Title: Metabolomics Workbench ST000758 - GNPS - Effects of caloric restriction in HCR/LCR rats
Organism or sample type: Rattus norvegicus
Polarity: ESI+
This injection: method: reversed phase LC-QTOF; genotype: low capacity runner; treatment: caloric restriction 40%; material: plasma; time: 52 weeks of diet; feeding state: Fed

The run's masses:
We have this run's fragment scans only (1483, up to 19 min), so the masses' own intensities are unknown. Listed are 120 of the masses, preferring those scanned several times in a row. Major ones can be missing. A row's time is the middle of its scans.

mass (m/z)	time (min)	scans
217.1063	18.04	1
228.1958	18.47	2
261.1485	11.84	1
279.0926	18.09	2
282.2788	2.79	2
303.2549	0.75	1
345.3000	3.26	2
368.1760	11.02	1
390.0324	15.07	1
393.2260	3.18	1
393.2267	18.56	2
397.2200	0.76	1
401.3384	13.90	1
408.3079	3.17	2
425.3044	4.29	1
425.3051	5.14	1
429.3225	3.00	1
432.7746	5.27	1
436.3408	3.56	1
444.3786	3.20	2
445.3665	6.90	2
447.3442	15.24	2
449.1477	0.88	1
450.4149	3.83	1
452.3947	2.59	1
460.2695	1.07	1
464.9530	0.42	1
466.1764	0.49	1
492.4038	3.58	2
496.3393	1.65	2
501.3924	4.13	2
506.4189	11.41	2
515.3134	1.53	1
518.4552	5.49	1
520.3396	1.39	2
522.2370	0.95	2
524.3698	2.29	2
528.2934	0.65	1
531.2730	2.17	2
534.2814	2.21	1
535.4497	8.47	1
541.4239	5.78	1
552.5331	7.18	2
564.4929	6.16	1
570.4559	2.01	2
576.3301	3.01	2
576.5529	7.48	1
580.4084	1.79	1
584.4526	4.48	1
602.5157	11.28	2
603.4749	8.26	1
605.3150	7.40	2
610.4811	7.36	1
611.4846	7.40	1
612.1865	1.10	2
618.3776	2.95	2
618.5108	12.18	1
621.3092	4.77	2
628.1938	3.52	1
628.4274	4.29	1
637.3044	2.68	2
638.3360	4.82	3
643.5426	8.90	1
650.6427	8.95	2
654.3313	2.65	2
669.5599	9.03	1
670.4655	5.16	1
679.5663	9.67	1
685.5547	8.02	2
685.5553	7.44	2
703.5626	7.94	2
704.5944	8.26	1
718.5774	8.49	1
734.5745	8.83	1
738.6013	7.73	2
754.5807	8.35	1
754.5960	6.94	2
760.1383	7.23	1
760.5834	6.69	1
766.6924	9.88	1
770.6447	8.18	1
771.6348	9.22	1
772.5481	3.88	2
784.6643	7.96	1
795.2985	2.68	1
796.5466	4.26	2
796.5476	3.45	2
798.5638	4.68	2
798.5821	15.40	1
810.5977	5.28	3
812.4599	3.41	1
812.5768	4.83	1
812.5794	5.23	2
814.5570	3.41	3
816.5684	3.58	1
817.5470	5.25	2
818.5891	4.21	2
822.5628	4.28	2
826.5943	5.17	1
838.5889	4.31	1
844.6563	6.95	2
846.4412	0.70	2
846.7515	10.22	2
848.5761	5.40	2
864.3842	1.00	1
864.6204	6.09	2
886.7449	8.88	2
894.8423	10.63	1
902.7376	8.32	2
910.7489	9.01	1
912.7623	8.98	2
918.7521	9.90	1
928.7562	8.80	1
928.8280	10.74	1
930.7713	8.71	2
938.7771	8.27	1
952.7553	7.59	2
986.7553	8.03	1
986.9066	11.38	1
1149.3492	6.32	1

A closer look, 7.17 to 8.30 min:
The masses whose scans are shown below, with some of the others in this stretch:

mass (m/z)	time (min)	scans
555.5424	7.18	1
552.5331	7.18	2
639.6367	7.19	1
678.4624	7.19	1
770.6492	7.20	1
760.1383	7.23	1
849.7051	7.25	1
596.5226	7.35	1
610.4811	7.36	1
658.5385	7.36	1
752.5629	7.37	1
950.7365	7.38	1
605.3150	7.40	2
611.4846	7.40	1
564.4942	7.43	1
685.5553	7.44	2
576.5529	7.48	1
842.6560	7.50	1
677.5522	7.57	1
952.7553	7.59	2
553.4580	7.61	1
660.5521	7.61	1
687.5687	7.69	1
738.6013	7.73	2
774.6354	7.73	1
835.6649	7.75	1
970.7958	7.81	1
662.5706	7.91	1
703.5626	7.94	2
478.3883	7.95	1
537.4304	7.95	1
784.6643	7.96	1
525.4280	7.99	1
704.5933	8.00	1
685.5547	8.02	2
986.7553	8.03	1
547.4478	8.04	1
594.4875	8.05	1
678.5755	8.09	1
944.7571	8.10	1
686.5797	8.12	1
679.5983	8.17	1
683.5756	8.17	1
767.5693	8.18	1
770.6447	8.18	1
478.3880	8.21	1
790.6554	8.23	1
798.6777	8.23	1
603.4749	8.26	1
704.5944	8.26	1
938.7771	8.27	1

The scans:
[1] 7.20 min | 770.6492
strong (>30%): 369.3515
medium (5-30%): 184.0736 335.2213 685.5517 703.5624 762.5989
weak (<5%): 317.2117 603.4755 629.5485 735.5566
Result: Ion formula probably C45H88NO8+.
Peaks: 369.3515 C27H45+ | 335.2213 C20H31O4+ | 317.2117 C20H29O3+

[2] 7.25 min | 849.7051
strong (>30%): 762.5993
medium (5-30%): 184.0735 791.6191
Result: Composition C47H98N2O8P+; not identified further.
Peaks: 762.5993 C42H85NO8P+ | 184.0735 C5H15NO4P+

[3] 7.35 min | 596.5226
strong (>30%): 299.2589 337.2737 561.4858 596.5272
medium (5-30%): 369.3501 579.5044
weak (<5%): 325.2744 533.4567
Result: diacylglycerol; DG 15:0_18:2; C36H66O5; [M+NH4]+.
Peaks: 596.5272 C36H70NO5+ (precursor) | 561.4858 C36H65O4+ | 337.2737 C21H37O3+ | 325.2744 C20H37O3+ | 299.2589 C18H35O3+

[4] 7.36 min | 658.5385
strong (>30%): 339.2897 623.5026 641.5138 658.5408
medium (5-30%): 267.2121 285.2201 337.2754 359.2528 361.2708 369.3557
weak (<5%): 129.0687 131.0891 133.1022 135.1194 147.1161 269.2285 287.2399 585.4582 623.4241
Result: Fragments are those of a diacylglycerol. Mass fits DG 38:6, C41H68O5, as [M+NH4]+.
Peaks: 658.5408 C41H72NO5+ (precursor) | 641.5138 C41H69O5+ | 623.5026 C41H67O4+ | 339.2897 C21H39O3+ | 337.2754 C21H37O3+ | 285.2201 C20H29O+ | 267.2121 C20H27+ | 147.1161 C11H15+

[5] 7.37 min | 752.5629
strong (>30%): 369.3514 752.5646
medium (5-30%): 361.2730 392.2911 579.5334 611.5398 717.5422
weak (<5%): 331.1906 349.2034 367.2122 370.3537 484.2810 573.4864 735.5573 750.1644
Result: Probably PE O-38:5, C43H78NO7P, as [M+H]+. This scan alone may not settle the call.
Peaks: 752.5646 C43H79NO7P+ (precursor) | 717.5422 C43H76NO5P+• | 611.5398 C41H71O3+ | 579.5334 C37H71O4+ | 573.4864 C37H65O4+ | 484.2810 C25H43NO6P+ | 392.2911 C20H43NO4P+ | 369.3514 C27H45+ | 361.2730 C23H37O3+

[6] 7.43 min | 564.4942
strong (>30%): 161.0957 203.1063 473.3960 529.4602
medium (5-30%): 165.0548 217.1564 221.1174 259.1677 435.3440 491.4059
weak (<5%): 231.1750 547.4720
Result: C35H66NO4+; most likely C35H62O4 as [M+NH4]+. No structure assigned. Likely class: Fatty Acyls.
Peaks: 547.4720 C35H63O4+ | 529.4602 C35H61O3+ | 221.1174 C13H17O3+ | 203.1063 C13H15O2+ | 165.0548 C9H9O3+ | 161.0957 C11H13O+
Ranked candidates for C35H62O4 [M+NH4]+: CCCCCCCCCCCCCCCCCCOC(=O)CC(O)c1cc(C(C)(C)C)c(O)c(C(C)(C)C)c1, p=32% | CCCCCCCCCCCCCCCCCCOC(=O)C(CO)c1cc(C(C)(C)C)c(O)c(C(C)(C)C)c1, p=4% | CCCCCCCCCCCCCCCCCCOC(=O)C(O)Cc1cc(C(C)(C)C)c(O)c(C(C)(C)C)c1, p=4% | CCCCCCCCCCCCCCCCCCOC(=O)CCc1cc(C(C)(C)C)c(OO)c(C(C)(C)C)c1, p=4% | none of these, p=56%

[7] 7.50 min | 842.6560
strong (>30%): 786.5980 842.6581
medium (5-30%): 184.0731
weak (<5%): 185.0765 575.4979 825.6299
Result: C48H93NO8P+; most likely C48H92NO8P as [M+H]+. No structure assigned.
Peaks: 842.6581 C48H93NO8P+ (precursor) | 786.5980 C44H85NO8P+ | 184.0731 C5H15NO4P+

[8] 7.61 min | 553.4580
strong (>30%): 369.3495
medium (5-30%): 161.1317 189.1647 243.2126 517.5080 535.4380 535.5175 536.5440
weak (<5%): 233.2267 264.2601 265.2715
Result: Tentative formulas, best first: C32H61N2O5+ 0.11. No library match.

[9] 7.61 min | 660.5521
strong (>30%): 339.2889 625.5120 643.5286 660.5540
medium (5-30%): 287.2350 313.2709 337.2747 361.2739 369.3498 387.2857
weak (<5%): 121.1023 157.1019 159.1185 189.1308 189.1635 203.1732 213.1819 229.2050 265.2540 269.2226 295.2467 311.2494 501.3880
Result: Composition C41H74NO5+; not identified further.
Peaks: 660.5540 C41H74NO5+ (precursor) | 643.5286 C41H71O5+ | 369.3498 C27H45+ | 361.2739 C23H37O3+ | 339.2889 C21H39O3+ | 337.2747 C21H37O3+ | 265.2540 C18H33O+ | 189.1635 C14H21+ | 121.1023 C9H13+

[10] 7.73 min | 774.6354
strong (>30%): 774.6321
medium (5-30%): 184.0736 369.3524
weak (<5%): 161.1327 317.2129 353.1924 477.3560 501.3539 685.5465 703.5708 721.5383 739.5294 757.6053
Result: [M+H]+ of PC O-36:1, C44H88NO7P (rule-based lipid annotation).
Peaks: 774.6321 C44H89NO7P+ (precursor) | 369.3524 C27H45+ | 184.0736 C5H15NO4P+ | 161.1327 C12H17+

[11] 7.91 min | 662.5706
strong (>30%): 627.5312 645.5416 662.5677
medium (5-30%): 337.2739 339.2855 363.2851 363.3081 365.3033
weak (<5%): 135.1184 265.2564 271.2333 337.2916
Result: Ion formula probably C41H76NO5+. This scan alone may not settle the call.

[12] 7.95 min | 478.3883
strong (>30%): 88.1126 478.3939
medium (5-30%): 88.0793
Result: Ion formula probably C29H52NO4+.
Peaks: 478.3939 C29H52NO4+ (precursor) | 88.1126 C5H14N+

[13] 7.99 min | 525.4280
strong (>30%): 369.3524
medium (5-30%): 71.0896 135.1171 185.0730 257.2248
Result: Ion formula probably C35H57O3+.
Peaks: 369.3524 C27H45+ | 135.1171 C10H15+
Ranked candidates for C35H56O3 [M+H]+: CC1=C(C(=O)OC2CCC3(C)C(=CCC4C3CCC3(C)C(C(C)CCCC(C)C)CCC43)C2)OC(C)C1C, p=36% | none of these, p=64%

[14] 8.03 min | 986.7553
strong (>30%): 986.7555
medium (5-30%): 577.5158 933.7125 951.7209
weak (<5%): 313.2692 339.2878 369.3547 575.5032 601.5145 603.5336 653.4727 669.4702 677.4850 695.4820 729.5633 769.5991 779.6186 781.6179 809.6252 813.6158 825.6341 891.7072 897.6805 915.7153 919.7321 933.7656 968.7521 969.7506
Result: Ion formula probably C59H105NO8P+. Likely class: Glycerophospholipids.
Peaks: 986.7555 C59H105NO8P+ (precursor) | 969.7506 C59H104NO7P+• | 968.7521 C59H103NO7P+ | 951.7209 C59H100O7P+ | 933.7125 C59H98O6P+ | 915.7153 C56H100O7P+ | 897.6805 C55H94O7P+ | 825.6341 C48H90O8P+ | 813.6158 C50H86O6P+ | 653.4727 C41H66O4P+ | 603.5336 C39H71O4+ | 575.5032 C37H67O4+ | 369.3547 C27H45+ | 339.2878 C21H39O3+

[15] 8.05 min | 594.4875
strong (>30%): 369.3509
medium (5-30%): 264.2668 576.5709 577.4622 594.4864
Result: C39H64NO3+; most likely C39H60O3 as [M+NH4]+. No structure assigned. Likely class: Steroids and steroid derivatives.
Peaks: 594.4864 C39H64NO3+ (precursor) | 577.4622 C39H61O3+ | 369.3509 C27H45+
Ranked candidates for C39H60O3 [M+NH4]+: CC(C)CCCC(C)C1CCC2C3CC=C4CC(OC(=O)CCCCCOc5ccccc5)CCC4(C)C3CCC12C, p=21% | CCCCCOc1ccc(C(=O)OC2CCC3(C)C(=CCC4C3CCC3(C)C(C(C)CCCC(C)C)CCC43)C2)cc1, p=19% | CCCCCCCCC1CCC2C3CC=C4CC(OC(=O)Oc5ccc(CCCCC)cc5)CCC4(C)C3CCC12C, p=14% | none of these, p=46%

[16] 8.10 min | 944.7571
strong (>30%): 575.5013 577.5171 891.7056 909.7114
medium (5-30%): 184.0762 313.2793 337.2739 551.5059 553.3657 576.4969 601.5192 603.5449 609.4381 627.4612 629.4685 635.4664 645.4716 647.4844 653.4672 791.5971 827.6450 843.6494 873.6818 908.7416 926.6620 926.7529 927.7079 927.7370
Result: Ion formula probably C57H102NO9+.
Peaks: 908.7416 C57H98NO7+ | 891.7056 C57H95O7+ | 873.6818 C53H93O9+ | 827.6450 C51H87O8+ | 653.4672 C37H65O9+ | 645.4716 C39H65O7+ | 629.4685 C38H63NO6+• | 627.4612 C39H63O6+ | 609.4381 C35H61O8+ | 601.5192 C39H69O4+ | 577.5171 C37H69O4+ | 575.5013 C37H67O4+ | 551.5059 C35H67O4+ | 337.2739 C21H37O3+ | 184.0762 C12H10NO+

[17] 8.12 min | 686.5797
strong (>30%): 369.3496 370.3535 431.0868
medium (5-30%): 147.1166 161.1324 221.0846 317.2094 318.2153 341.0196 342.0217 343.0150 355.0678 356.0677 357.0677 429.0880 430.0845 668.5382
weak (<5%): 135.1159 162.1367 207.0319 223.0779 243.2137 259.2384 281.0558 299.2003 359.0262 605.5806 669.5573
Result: Small ions: 161.1324 C12H17+, 147.1166 C11H15+. Formula: undetermined. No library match.

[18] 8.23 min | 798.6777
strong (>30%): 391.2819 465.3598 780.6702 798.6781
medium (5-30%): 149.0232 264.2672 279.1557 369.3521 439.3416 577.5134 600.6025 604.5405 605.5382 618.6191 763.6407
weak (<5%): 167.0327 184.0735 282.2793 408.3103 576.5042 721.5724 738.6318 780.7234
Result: [M+H]+ of HexCer 41:1;O2, C47H91NO8.
Peaks: 798.6781 C47H92NO8+ (precursor) | 780.6702 C47H90NO7+ | 763.6407 C47H87O7+ | 618.6191 C41H80NO2+ | 605.5382 C35H73O7+ | 604.5405 C39H72O4+• | 439.3416 C26H47O5+ | 408.3103 C24H42NO4+ | 369.3521 C27H45+ | 264.2672 C18H34N+ | 149.0232 C8H5O3+

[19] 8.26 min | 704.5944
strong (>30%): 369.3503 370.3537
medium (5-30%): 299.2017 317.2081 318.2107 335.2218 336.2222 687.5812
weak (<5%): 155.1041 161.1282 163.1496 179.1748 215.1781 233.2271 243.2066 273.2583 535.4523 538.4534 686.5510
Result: Ion formula probably C47H78NO3+.
Peaks: 369.3503 C27H45+ | 299.2017 C20H27O2+ | 273.2583 C20H33+

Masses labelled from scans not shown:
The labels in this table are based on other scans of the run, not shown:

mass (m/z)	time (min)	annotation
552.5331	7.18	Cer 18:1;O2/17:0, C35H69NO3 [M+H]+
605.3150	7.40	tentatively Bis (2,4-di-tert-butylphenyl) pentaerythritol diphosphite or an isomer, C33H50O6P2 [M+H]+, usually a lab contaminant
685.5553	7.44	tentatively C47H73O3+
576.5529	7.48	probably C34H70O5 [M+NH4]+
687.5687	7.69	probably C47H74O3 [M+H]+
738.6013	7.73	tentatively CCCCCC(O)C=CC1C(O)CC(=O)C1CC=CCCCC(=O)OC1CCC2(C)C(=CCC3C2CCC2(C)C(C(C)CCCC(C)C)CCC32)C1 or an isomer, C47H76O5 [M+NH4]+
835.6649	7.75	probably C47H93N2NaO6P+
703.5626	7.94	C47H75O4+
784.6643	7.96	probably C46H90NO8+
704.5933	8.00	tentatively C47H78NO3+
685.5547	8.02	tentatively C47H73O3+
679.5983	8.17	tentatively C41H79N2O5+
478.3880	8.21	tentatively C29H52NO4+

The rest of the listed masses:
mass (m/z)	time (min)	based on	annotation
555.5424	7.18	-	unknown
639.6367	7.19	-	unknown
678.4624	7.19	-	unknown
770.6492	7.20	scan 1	tentatively C45H88NO8+
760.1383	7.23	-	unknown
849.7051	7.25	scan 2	C47H98N2O8P+
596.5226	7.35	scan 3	DG 15:0_18:2, C36H66O5 [M+NH4]+
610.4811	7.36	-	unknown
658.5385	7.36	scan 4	DG 38:6, C41H68O5 [M+NH4]+
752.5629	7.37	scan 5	likely PE O-38:5, C43H78NO7P [M+H]+
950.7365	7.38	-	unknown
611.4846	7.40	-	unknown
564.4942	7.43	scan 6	probably C35H62O4 [M+NH4]+
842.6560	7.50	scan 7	probably C48H92NO8P [M+H]+
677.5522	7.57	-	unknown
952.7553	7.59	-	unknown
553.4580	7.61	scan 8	unknown
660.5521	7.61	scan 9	C41H74NO5+
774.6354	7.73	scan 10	PC O-36:1, C44H88NO7P [M+H]+
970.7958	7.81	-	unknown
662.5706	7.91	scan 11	tentatively C41H76NO5+
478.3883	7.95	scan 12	tentatively C29H52NO4+
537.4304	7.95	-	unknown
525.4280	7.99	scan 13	tentatively C35H57O3+
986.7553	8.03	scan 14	tentatively C59H105NO8P+
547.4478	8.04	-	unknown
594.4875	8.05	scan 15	probably C39H60O3 [M+NH4]+
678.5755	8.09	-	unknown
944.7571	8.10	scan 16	tentatively C57H102NO9+
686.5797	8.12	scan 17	unknown
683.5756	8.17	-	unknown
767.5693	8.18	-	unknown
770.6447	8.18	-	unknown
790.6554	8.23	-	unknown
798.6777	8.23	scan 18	HexCer 41:1;O2, C47H91NO8 [M+H]+
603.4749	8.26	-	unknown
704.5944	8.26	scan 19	tentatively C47H78NO3+
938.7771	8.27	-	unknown